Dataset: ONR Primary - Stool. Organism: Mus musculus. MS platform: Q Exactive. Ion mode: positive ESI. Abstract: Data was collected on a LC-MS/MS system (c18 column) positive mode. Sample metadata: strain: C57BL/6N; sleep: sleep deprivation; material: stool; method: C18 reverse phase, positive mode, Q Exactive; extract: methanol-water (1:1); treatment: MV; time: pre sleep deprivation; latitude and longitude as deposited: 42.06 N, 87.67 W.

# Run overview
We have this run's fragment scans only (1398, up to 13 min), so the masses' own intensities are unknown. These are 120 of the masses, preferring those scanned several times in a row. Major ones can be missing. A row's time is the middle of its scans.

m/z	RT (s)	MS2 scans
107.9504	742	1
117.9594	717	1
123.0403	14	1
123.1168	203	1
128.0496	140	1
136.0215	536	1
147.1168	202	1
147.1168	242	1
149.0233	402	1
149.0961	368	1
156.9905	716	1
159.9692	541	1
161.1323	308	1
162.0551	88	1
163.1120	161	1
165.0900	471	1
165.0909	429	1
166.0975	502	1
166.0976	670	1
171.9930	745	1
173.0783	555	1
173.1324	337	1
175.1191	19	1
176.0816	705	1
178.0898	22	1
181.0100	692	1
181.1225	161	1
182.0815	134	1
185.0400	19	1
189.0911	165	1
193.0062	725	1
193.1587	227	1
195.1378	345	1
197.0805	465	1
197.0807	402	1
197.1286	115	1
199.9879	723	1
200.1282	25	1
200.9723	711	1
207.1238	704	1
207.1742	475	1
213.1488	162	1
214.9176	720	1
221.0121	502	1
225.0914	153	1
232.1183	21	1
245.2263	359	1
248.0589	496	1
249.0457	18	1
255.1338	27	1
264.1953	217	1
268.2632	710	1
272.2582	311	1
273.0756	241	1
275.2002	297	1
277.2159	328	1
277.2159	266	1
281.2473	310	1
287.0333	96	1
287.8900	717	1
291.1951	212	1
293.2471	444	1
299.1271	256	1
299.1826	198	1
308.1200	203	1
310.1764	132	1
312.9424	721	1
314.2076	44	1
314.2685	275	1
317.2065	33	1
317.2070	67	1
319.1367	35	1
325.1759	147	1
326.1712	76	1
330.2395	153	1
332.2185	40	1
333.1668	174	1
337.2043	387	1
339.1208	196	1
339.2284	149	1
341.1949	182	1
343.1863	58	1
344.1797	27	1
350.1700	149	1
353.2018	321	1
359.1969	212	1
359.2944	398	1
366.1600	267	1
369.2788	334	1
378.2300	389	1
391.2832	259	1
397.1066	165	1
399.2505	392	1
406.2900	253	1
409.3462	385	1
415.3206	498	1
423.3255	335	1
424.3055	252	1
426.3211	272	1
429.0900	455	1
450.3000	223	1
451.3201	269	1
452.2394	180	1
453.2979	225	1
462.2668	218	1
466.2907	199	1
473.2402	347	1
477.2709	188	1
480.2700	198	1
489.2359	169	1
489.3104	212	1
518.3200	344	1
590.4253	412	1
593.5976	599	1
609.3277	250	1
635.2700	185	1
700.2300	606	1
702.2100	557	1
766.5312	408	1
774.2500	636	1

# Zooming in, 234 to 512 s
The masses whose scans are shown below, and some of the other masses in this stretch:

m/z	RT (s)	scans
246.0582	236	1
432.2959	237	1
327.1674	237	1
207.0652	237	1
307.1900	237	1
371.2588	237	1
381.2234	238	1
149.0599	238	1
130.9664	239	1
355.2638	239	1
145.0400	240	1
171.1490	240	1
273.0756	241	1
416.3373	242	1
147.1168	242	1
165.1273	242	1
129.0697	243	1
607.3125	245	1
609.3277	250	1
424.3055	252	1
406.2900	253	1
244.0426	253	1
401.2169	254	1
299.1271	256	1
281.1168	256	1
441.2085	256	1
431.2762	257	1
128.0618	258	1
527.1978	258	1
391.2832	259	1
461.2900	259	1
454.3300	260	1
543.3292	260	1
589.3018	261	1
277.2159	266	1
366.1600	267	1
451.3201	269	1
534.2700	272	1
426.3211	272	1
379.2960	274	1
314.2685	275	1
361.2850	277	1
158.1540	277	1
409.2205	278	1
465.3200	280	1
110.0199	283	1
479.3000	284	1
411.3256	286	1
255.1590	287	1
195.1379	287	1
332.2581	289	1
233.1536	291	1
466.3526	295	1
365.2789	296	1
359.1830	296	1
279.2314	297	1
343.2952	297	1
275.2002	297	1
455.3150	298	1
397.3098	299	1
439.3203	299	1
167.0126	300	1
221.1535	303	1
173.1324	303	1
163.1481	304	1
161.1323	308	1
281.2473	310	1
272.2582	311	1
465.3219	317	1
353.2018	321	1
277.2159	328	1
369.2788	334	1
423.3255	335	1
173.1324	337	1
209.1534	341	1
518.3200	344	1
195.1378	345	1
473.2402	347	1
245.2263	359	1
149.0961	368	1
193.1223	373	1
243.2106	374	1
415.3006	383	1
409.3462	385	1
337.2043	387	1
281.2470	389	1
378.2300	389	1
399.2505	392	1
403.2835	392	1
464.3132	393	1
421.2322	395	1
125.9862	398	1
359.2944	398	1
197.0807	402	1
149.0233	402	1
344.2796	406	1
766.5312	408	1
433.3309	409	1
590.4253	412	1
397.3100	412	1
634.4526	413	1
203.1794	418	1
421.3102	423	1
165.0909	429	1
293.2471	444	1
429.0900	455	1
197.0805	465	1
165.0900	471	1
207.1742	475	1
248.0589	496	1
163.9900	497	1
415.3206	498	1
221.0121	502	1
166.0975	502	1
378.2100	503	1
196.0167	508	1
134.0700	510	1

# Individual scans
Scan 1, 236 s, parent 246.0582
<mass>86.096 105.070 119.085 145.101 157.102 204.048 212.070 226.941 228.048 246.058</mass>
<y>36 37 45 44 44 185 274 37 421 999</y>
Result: Tentative composition C13H12NO2S+. This scan alone may not settle the call. Estimated probability 0.87.
Peaks: 105.070: C8H9+; 204.048: C11H10NOS+ (loss of C2H2O); 228.048: C13H10NOS+ (loss of H2O); 246.058: C13H12NO2S+ (precursor)

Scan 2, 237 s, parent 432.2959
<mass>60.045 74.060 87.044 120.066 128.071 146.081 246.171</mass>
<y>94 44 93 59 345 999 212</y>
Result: Tentative composition C22H42NO7+. This scan alone may not settle the call. Estimated probability 0.74.
Peaks: 60.045: C2H6NO+; 74.060: C3H8NO+; 87.044: C4H7O2+; 120.066: C4H10NO3+; 128.071: C6H10NO2+; 146.081: C6H12NO3+; 246.171: C12H24NO4+

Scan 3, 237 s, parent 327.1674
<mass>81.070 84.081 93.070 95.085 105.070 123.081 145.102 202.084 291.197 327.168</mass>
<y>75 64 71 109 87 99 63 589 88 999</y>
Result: Tentative composition C17H24N2NaO3+. Estimated probability 0.54.
Peaks: 81.070: C6H9+; 84.081: C5H10N+; 93.070: C7H9+; 95.085: C7H11+; 105.070: C8H9+; 123.081: C8H11O+; 145.102: C11H13+; 202.084: C10H13NNaO2+; 327.168: C17H24N2NaO3+ (precursor)
Chance of each structure for C17H24N2O3 [M+Na]+: N-(cyclohexylcarbamoyl)-2-propoxybenzamide, CCCOc1ccccc1C(=O)NC(=O)NC1CCCCC1 (0.13); other (0.87)

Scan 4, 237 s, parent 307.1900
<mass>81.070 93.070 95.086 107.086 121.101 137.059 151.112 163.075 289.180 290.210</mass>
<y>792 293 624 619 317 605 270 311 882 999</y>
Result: Precursor loses H2O to 289.180. Small ions: 151.112 C10H15O+, 121.101 C9H13+, 107.086 C8H11+, 95.086 C7H11+, 93.070 C7H9+, 81.070 C6H9+.

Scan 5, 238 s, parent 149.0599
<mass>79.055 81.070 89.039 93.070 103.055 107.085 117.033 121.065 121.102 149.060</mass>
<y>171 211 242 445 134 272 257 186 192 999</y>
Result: Tentative composition C9H9O2+. Estimated probability 0.88.
Peaks: 79.055: C6H7+ (loss of C3H2O2); 89.039: C7H5+ (loss of C2H4O2); 93.070: C7H9+ (loss of C2O2); 103.055: C8H7+ (loss of CH2O2); 117.033: C8H5O+ (loss of CH4O); 121.065: C8H9O+ (loss of CO); 149.060: C9H9O2+ (precursor)

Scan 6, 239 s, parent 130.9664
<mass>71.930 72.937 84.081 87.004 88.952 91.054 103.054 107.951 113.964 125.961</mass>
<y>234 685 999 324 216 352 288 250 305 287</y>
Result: Reads as inorganic or metal-containing ion. Estimated probability 0.80.

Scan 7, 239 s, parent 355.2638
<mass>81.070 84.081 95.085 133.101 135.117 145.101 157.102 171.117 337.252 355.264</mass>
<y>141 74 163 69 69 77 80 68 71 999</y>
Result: Precursor loses H2O to 337.252. Small ions: 171.117 C13H15+, 145.101 C11H13+, 135.117 C10H15+, 133.101 C10H13+, 95.085 C7H11+, 84.081 C5H10N+, 81.070 C6H9+. Commonly read as 84.081 (lysine or pipecolate immonium), though other structures fit.

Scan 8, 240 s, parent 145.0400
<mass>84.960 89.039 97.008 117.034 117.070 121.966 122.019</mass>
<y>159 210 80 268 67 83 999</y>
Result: Small ions: 89.039 C7H5+.

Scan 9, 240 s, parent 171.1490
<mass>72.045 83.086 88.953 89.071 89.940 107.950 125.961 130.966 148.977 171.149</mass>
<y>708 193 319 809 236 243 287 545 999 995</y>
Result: Tentative composition C9H19N2O+.

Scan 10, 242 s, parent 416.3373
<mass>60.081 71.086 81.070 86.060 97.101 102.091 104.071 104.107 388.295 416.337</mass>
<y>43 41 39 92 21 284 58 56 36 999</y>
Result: Tentative composition C23H46NO5+. Estimated probability 0.85.
Peaks: 60.081: C3H10N+; 71.086: C5H11+; 81.070: C6H9+; 86.060: C4H8NO+; 97.101: C7H13+; 102.091: C5H12NO+; 104.071: C4H10NO2+; 104.107: C5H14NO+; 416.337: C23H46NO5+ (precursor)

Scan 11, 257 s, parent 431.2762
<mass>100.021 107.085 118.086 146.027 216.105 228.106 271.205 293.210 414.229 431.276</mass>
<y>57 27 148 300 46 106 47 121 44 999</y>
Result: Tentative composition C24H40NaO5+. This scan alone may not settle the call.

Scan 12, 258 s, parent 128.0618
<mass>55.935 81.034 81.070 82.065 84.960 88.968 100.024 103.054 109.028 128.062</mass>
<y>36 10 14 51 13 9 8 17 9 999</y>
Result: Reads as inorganic or metal-containing ion. This scan alone may not settle the call. Estimated probability 0.76.

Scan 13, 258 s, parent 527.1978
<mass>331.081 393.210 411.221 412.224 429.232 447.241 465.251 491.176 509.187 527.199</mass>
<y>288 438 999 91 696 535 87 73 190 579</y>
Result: Candidate ion formulas, none certain: C25H36ClN2O6S+ 0.13. Precursor loses H2O to 509.187, SO3 to 447.241.

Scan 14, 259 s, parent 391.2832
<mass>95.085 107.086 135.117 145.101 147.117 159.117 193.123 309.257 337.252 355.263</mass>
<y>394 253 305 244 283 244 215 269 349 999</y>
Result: Precursor loses 2 H2O to 355.263, 3 H2O to 337.252. Small ions: 159.117 C12H15+, 147.117 C11H15+, 145.101 C11H13+, 135.117 C10H15+, 107.086 C8H11+, 95.085 C7H11+.

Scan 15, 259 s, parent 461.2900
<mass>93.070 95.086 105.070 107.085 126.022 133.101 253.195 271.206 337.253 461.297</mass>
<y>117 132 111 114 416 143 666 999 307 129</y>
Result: Tentative composition C27H41O6+. Estimated probability 0.53.
Peaks: 93.070: C7H9+; 95.086: C7H11+; 105.070: C8H9+; 107.085: C8H11+; 133.101: C10H13+; 253.195: C19H25+; 271.206: C19H27O+; 337.253: C24H33O+

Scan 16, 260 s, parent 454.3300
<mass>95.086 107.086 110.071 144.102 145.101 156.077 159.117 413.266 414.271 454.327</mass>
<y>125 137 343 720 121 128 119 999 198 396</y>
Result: Small ions: 159.117 C12H15+, 145.101 C11H13+, 144.102 C7H14NO2+, 110.071 C5H8N3+, 107.086 C8H11+, 95.086 C7H11+. Commonly read as 110.071 (histidine immonium), though other structures fit.

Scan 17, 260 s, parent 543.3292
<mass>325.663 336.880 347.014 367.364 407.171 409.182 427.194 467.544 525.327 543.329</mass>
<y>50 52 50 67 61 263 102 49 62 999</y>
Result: Tentative composition C30H48NaO7+. This scan alone may not settle the call.

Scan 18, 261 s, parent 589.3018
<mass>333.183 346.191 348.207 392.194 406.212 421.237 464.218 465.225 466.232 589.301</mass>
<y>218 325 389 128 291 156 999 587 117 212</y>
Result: Likely formula C33H40N4O6 ([M+H]+, ion C33H41N4O6+). Estimated probability 0.84. Likely class: Tetrapyrroles and derivatives.
Peaks: 333.183: C21H23N3O+•; 346.191: C22H24N3O+; 348.207: C22H26N3O+; 392.194: C20H28N2O6+•; 406.212: C24H28N3O3+; 421.237: C27H33O4+; 464.218: C26H30N3O5+; 465.225: C26H31N3O5+•; 589.301: C33H41N4O6+ (precursor)
Chance of each structure for C33H40N4O6 [M+H]+: CC=C1C(=CC2=NC(=Cc3[nH]c(CC4NC(=O)C(CC)=C4C)c(C)c3CCC(=O)O)C(CCC(=O)O)=C2C)NC(=O)C1C (in silico) (0.10); other (0.90)

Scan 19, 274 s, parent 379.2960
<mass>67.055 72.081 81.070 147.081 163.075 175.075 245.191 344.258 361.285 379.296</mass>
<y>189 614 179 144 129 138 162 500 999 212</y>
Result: Likely formula C22H38N2O3 ([M+H]+, ion C22H39N2O3+). Estimated probability 0.89.
Peaks: 67.055: C5H7+; 72.081: C4H10N+; 81.070: C6H9+; 147.081: C10H11O+; 163.075: C10H11O2+; 175.075: C11H11O2+; 245.191: C17H25O+; 344.258: C22H34NO2+ (loss of H2O + NH3); 361.285: C22H37N2O2+ (loss of H2O); 379.296: C22H39N2O3+ (precursor)

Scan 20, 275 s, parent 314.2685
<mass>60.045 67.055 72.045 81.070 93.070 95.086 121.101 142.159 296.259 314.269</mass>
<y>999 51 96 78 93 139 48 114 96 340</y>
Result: Ion formula C18H36NO3+; adduct and structure open. Estimated probability 1.00.
Peaks: 60.045: C2H6NO+; 67.055: C5H7+; 72.045: C3H6NO+; 81.070: C6H9+; 93.070: C7H9+; 95.086: C7H11+; 121.101: C9H13+; 142.159: C9H20N+; 296.259: C18H34NO2+ (loss of H2O); 314.269: C18H36NO3+ (precursor)

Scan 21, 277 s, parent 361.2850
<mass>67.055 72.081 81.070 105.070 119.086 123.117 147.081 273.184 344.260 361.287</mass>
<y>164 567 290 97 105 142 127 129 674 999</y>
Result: Comes out with scan 19, and the two masses fit one molecule, C22H38N2O3, as [M+H]+ there and [M+H-H2O]+ here. So this ion is probably C22H37N2O2+.
Peaks: 67.055: C5H7+; 72.081: C4H10N+; 81.070: C6H9+; 105.070: C8H9+; 119.086: C9H11+; 123.117: C9H15+; 147.081: C10H11O+; 273.184: C18H25O2+ (loss of C4H12N2); 344.260: C22H34NO2+ (loss of NH3); 361.287: C22H37N2O2+ (precursor)

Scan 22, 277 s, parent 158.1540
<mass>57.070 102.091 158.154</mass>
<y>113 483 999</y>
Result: Likely formula C9H19NO ([M+H]+, ion C9H20NO+). Estimated probability 0.98.
Peaks: 57.070: C4H9+; 102.091: C5H12NO+ (loss of C4H8); 158.154: C9H20NO+ (precursor)

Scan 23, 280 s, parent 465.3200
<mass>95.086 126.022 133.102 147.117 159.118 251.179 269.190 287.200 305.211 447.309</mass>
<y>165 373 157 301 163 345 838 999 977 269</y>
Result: Likely formula C27H44O6 ([M+H]+, ion C27H45O6+). Estimated probability 0.94. Likely class: Steroids and steroid derivatives.
Peaks: 95.086: C7H11+; 133.102: C10H13+; 147.117: C11H15+; 159.118: C12H15+; 251.179: C19H23+; 287.200: C19H27O2+; 305.211: C19H29O3+

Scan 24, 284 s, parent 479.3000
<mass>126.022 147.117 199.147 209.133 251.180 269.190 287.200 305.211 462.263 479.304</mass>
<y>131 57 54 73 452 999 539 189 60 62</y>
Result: Likely formula C27H42O7 ([M+H]+, ion C27H43O7+). Estimated probability 0.96.
Peaks: 147.117: C11H15+; 199.147: C15H19+; 209.133: C16H17+; 251.180: C19H23+; 269.190: C19H25O+; 287.200: C19H27O2+; 305.211: C19H29O3+; 479.304: C27H43O7+ (precursor)

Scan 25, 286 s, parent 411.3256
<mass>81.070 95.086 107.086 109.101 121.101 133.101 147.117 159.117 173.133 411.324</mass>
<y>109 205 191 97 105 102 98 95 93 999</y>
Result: Ion formula C28H43O2+; adduct and structure open. Estimated probability 1.00.
Peaks: 81.070: C6H9+; 95.086: C7H11+; 107.086: C8H11+; 109.101: C8H13+; 121.101: C9H13+; 133.101: C10H13+; 147.117: C11H15+; 159.117: C12H15+; 173.133: C13H17+; 411.324: C28H43O2+ (precursor)
Chance of each structure for C28H44O3 [M+H-H2O]+: Ergosterol peroxide, CC(C)C(C)C=CC(C)C1CCC2C1(C)CCC1C23C=CC2(CC(O)CCC12C)OO3 (0.22); other (0.78)

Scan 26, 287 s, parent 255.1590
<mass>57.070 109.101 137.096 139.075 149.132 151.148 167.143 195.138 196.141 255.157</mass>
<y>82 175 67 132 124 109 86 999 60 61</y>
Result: Ion formula C14H23O4+; adduct and structure open. Estimated probability 0.99.
Peaks: 57.070: C4H9+; 109.101: C8H13+; 137.096: C9H13O+; 139.075: C8H11O2+; 149.132: C11H17+; 151.148: C11H19+; 167.143: C11H19O+ (loss of C3H4O3); 195.138: C12H19O2+ (loss of C2H4O2); 255.157: C14H23O4+ (precursor)

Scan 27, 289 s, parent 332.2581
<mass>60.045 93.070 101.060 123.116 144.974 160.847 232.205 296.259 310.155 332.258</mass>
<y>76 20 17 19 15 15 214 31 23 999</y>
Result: Ion formula C21H34NO2+; adduct and structure open. Estimated probability 1.00.
Peaks: 60.045: C2H6NO+; 93.070: C7H9+; 101.060: C5H9O2+; 123.116: C9H15+; 232.205: C16H26N+; 332.258: C21H34NO2+ (precursor)
Chance of each structure for C21H33NO2 [M+H]+: CC=C(C)C(=O)OC1CC2CC(C)CC34C2CCCN3CCCC14 (in silico) (0.11); other (0.89)

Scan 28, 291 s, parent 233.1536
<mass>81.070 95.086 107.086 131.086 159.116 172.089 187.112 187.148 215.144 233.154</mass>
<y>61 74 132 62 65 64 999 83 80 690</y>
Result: Ion formula C15H21O2+; adduct and structure open. Estimated probability 0.99.
Peaks: 81.070: C6H9+; 95.086: C7H11+; 107.086: C8H11+; 131.086: C10H11+; 159.116: C12H15+ (loss of C3H6O2); 187.112: C13H15O+ (loss of C2H6O); 187.148: C14H19+ (loss of CH2O2); 215.144: C15H19O+ (loss of H2O); 233.154: C15H21O2+ (precursor)

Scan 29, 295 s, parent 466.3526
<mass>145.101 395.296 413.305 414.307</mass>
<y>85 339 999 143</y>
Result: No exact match. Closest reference: trihydroxycholestanoic acid, CC(CCCC(C)C1CCC2C3C(O)CC4CC(O)CCC4(C)C3CC(O)C12C)C(=O)O ([M+NH4]+ 468.3684), shifted by -2.0157 (-H2). That gives C27H44O5 ([M+NH4]+). The formula is firmer than the structure.
Peaks: 145.101: C11H13+; 395.296: C27H39O2+; 413.305: C27H41O3+ (loss of 2 H2O + NH3)

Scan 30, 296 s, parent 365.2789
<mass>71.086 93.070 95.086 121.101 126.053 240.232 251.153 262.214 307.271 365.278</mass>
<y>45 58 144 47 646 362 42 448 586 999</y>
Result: [M+Na]+ of C19H38N2O3: Lauramidopropyl betaine, CCCCCCCCCCCC(=O)NCCC[N+](C)(C)CC(=O)[O-], or an isomer much like it. Estimated probability 0.91. Likely class: Carboxylic acids and derivatives.
Peaks: 71.086: C5H11+; 93.070: C7H9+; 95.086: C7H11+; 121.101: C9H13+; 126.053: C4H9NNaO2+; 240.232: C15H30NO+; 262.214: C15H29NNaO+; 307.271: C17H36N2NaO+ (loss of C2H2O2); 365.278: C19H38N2NaO3+ (precursor)

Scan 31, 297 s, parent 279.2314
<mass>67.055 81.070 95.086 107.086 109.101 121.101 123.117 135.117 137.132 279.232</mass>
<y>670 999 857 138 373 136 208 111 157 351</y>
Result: Ion formula C18H31O2+; adduct and structure open. Estimated probability 1.00.
Peaks: 67.055: C5H7+; 81.070: C6H9+; 95.086: C7H11+; 107.086: C8H11+; 109.101: C8H13+; 121.101: C9H13+; 123.117: C9H15+; 135.117: C10H15+; 137.132: C10H17+; 279.232: C18H31O2+ (precursor)

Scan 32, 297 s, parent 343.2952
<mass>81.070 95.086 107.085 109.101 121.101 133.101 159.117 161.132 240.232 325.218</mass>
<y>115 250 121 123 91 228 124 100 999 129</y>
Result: Ion formula C19H39N2O3+; adduct and structure open. Estimated probability 1.00. Likely class: Carboxylic acids and derivatives.
Peaks: 81.070: C6H9+; 95.086: C7H11+; 107.085: C8H11+; 109.101: C8H13+; 121.101: C9H13+; 133.101: C10H13+; 159.117: C12H15+; 161.132: C12H17+; 240.232: C15H30NO+

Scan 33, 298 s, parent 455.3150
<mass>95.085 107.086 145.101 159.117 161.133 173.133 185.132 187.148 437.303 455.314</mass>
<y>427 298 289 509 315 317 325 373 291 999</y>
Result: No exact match. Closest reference: Asiatic Acid, CC1CCC2(C(=O)O)CCC3(C)C(=CCC4C5(C)CC(O)C(O)C(C)(CO)C5CCC43C)C2C1C ([M+H-H2O]+ 471.3469), shifted by -16.0313 (-CH4). That gives C29H43O4+. The formula is firmer than the structure.
Peaks: 95.085: C7H11+; 107.086: C8H11+; 145.101: C11H13+; 159.117: C12H15+; 161.133: C12H17+; 173.133: C13H17+; 185.132: C14H17+; 187.148: C14H19+; 455.314: C29H43O4+ (precursor)

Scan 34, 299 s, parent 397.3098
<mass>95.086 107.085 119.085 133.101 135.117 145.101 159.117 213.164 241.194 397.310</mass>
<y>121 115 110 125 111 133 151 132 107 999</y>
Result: Ion formula C27H41O2+; adduct and structure open. Estimated probability 1.00. Likely class: Steroids and steroid derivatives.
Peaks: 95.086: C7H11+; 107.085: C8H11+; 119.085: C9H11+; 133.101: C10H13+; 135.117: C10H15+; 145.101: C11H13+; 159.117: C12H15+; 213.164: C16H21+; 241.194: C18H25+; 397.310: C27H41O2+ (precursor)

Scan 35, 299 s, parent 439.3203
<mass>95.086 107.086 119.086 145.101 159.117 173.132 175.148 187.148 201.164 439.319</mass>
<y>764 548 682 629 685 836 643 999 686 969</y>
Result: Ion formula C29H43O3+; adduct and structure open. Estimated probability 1.00.
Peaks: 95.086: C7H11+; 107.086: C8H11+; 119.086: C9H11+; 145.101: C11H13+; 159.117: C12H15+; 173.132: C13H17+; 175.148: C13H19+; 187.148: C14H19+; 201.164: C15H21+; 439.319: C29H43O3+ (precursor)

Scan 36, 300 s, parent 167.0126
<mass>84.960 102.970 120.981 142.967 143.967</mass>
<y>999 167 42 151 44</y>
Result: Reads as inorganic or metal-containing ion. Estimated probability 0.80.

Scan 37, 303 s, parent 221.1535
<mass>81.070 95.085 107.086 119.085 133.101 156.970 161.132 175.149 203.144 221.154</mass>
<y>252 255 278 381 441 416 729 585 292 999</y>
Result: Ion formula C14H21O2+; adduct and structure open. Estimated probability 1.00.
Peaks: 81.070: C6H9+; 95.085: C7H11+; 107.086: C8H11+; 119.085: C9H11+; 133.101: C10H13+ (loss of C4H8O2); 161.132: C12H17+ (loss of C2H4O2); 175.149: C13H19+ (loss of CH2O2); 203.144: C14H19O+ (loss of H2O); 221.154: C14H21O2+ (precursor)

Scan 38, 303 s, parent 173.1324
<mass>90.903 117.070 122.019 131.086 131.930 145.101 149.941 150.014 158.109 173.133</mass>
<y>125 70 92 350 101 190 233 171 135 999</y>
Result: Ion formula C13H17+; adduct and structure open. Estimated probability 0.99.
Peaks: 117.070: C9H9+ (loss of C4H8); 131.086: C10H11+ (loss of C3H6); 145.101: C11H13+ (loss of C2H4); 158.109: C12H14+•; 173.133: C13H17+ (precursor)

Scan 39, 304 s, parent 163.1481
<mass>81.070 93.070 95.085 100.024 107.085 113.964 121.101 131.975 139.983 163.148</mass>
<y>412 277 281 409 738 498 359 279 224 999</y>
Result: Ion formula C12H19+; adduct and structure open. Estimated probability 0.99.
Peaks: 81.070: C6H9+ (loss of C6H10); 93.070: C7H9+ (loss of C5H10); 95.085: C7H11+ (loss of C5H8); 107.085: C8H11+ (loss of C4H8); 121.101: C9H13+ (loss of C3H6); 163.148: C12H19+ (precursor)

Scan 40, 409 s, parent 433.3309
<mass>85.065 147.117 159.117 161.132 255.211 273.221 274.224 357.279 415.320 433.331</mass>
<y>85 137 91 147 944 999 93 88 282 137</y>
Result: Tentatively Barbourgenin, CC1C2C(CC3C4CCC5CC(O)CCC5(C)C4CCC32C)OC12CCC(CO)CO2 or a related isomer (C27H44O4, [M+H]+). Estimated probability 0.50.
Peaks: 85.065: C5H9O+; 147.117: C11H15+; 159.117: C12H15+; 161.132: C12H17+; 255.211: C19H27+; 273.221: C19H29O+; 357.279: C24H37O2+ (loss of C3H8O2); 415.320: C27H43O3+ (loss of H2O); 433.331: C27H45O4+ (precursor)

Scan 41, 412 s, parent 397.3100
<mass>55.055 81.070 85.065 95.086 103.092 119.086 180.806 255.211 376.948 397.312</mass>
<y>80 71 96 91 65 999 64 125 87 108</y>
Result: Appears at about the same time as scan 40, and together they fit one molecule, C27H44O4, as [M+H]+ there and [M+H-2H2O]+ here. So this ion is probably C27H41O2+.
Peaks: 55.055: C4H7+; 81.070: C6H9+; 85.065: C5H9O+; 95.086: C7H11+; 119.086: C9H11+; 255.211: C19H27+; 397.312: C27H41O2+ (precursor)
Chance of each structure for C27H40O2 [M+H]+: CC1(C)C2CCC1(C)C(OC(OC1CC3CCC1(C)C3(C)C)c1ccccc1)C2 (0.11); 3,11-dimethyl-3,11-diphenyltridecane-1,7-diol, CCC(C)(CCCC(O)CCCC(C)(CCO)c1ccccc1)c1ccccc1 (0.07); CC(C)=CCCC(C)=CCCC(C)=CC(=O)OCCc1cc(C)ccc1C(C)C (0.04); other (0.78)

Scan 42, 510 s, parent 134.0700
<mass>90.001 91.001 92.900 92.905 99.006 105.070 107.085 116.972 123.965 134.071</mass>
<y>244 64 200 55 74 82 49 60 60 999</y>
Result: No annotation.

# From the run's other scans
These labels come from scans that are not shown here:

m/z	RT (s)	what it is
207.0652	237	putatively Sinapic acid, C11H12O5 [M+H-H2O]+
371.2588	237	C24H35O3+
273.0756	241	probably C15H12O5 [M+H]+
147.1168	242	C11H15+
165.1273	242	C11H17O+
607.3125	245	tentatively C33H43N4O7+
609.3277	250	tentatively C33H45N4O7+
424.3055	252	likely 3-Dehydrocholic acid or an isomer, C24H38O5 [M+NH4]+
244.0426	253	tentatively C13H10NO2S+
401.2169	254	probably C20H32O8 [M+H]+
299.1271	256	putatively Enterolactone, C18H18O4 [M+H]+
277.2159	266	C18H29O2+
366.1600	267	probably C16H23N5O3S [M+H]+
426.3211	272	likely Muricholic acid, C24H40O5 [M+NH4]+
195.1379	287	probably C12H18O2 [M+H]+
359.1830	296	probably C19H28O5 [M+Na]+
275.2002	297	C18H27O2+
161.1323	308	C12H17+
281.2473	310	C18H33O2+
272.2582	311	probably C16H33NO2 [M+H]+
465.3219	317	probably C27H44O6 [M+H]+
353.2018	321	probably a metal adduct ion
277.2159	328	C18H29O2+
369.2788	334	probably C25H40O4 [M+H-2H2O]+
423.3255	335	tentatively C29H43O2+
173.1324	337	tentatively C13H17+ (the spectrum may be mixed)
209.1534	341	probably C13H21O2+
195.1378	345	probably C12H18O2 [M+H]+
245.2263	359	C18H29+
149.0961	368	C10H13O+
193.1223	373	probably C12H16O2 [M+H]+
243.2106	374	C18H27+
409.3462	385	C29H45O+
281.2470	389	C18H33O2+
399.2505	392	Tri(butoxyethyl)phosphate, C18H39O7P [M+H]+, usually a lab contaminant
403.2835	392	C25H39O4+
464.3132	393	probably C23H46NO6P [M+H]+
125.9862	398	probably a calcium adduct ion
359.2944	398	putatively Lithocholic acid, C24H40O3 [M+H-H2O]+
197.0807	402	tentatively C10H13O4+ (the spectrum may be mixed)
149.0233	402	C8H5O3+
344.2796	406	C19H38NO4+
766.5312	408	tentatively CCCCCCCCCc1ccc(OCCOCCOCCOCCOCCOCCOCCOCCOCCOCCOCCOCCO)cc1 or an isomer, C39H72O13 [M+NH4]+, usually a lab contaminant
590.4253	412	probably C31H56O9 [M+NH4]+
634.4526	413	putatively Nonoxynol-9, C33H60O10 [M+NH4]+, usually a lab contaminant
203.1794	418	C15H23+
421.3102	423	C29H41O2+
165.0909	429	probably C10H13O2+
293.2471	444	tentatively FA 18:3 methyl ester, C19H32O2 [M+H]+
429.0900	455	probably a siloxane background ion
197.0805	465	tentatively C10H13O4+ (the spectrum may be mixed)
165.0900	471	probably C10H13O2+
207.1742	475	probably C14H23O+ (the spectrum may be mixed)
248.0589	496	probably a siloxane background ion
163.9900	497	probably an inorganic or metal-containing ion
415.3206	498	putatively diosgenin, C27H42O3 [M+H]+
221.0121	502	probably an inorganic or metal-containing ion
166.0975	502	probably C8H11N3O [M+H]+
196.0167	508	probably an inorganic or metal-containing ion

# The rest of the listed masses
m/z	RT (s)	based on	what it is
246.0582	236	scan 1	tentatively C13H12NO2S+
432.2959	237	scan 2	tentatively C22H42NO7+
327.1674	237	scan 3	tentatively C17H24N2NaO3+
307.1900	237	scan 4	unknown
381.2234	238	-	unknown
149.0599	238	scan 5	tentatively C9H9O2+
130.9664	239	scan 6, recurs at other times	probably an inorganic or metal-containing ion (perhaps background, or a peak's tail)
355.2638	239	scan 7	unknown
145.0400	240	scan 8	unknown
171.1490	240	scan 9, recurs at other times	tentatively C9H19N2O+ (perhaps background, or a peak's tail)
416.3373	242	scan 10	tentatively C23H46NO5+
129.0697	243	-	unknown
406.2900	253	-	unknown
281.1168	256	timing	probably [M+H-H2O]+ of the molecule that gives 299.1271 (putatively Enterolactone)
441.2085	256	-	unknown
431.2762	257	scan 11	tentatively C24H40NaO5+
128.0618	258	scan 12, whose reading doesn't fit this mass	unknown
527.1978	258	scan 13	unknown
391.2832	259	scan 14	unknown
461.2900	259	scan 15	tentatively C27H41O6+
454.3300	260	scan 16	unknown
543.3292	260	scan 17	tentatively C30H48NaO7+
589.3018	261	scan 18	probably C33H40N4O6 [M+H]+
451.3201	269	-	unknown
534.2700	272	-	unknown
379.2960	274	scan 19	probably C22H38N2O3 [M+H]+
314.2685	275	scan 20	C18H36NO3+
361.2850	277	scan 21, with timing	probably [M+H-H2O]+ of the molecule that gives 379.2960 (C22H38N2O3)
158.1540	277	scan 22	probably C9H19NO [M+H]+
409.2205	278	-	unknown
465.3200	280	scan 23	probably C27H44O6 [M+H]+
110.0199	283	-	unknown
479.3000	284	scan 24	probably C27H42O7 [M+H]+
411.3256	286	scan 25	C28H43O2+
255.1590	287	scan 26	C14H23O4+
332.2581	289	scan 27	C21H34NO2+
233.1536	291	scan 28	C15H21O2+
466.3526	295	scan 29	probably C27H44O5 [M+NH4]+
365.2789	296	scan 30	Lauramidopropyl betaine or an isomer, C19H38N2O3 [M+Na]+, usually a lab contaminant
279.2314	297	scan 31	C18H31O2+
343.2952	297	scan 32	C19H39N2O3+
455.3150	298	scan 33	C29H43O4+
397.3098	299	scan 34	C27H41O2+
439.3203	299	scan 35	C29H43O3+
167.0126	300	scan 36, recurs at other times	probably an inorganic or metal-containing ion (perhaps background, or a peak's tail)
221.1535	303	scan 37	C14H21O2+
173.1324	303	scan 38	C13H17+
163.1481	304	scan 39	C12H19+
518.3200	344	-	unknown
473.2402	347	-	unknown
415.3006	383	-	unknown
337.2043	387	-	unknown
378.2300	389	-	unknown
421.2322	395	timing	probably [M+Na]+ of the molecule that gives 399.2505 (Tri(butoxyethyl)phosphate), usually a lab contaminant
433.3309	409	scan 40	tentatively Barbourgenin or an isomer, C27H44O4 [M+H]+
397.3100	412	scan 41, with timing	probably [M+H-2H2O]+ of the molecule that gives 433.3309 (tentatively Barbourgenin or an isomer)
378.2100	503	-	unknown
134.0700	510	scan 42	unknown

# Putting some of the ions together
- At 256 s, 2 masses probably come from one molecule, putatively Enterolactone (C18H18O4): 299.1271 [M+H]+ and 281.1168 [M+H-H2O]+.
- At 274 s, 2 masses probably come from one molecule, C22H38N2O3: 379.2960 [M+H]+ and 361.2850 [M+H-H2O]+.
- At 392 s, 2 masses probably come from one molecule, Tri(butoxyethyl)phosphate (C18H39O7P), usually a lab contaminant: 399.2505 [M+H]+ and 421.2322 [M+Na]+.
- At 409 s, 2 masses probably come from one molecule, tentatively Barbourgenin or an isomer (C27H44O4): 433.3309 [M+H]+ and 397.3100 [M+H-2H2O]+.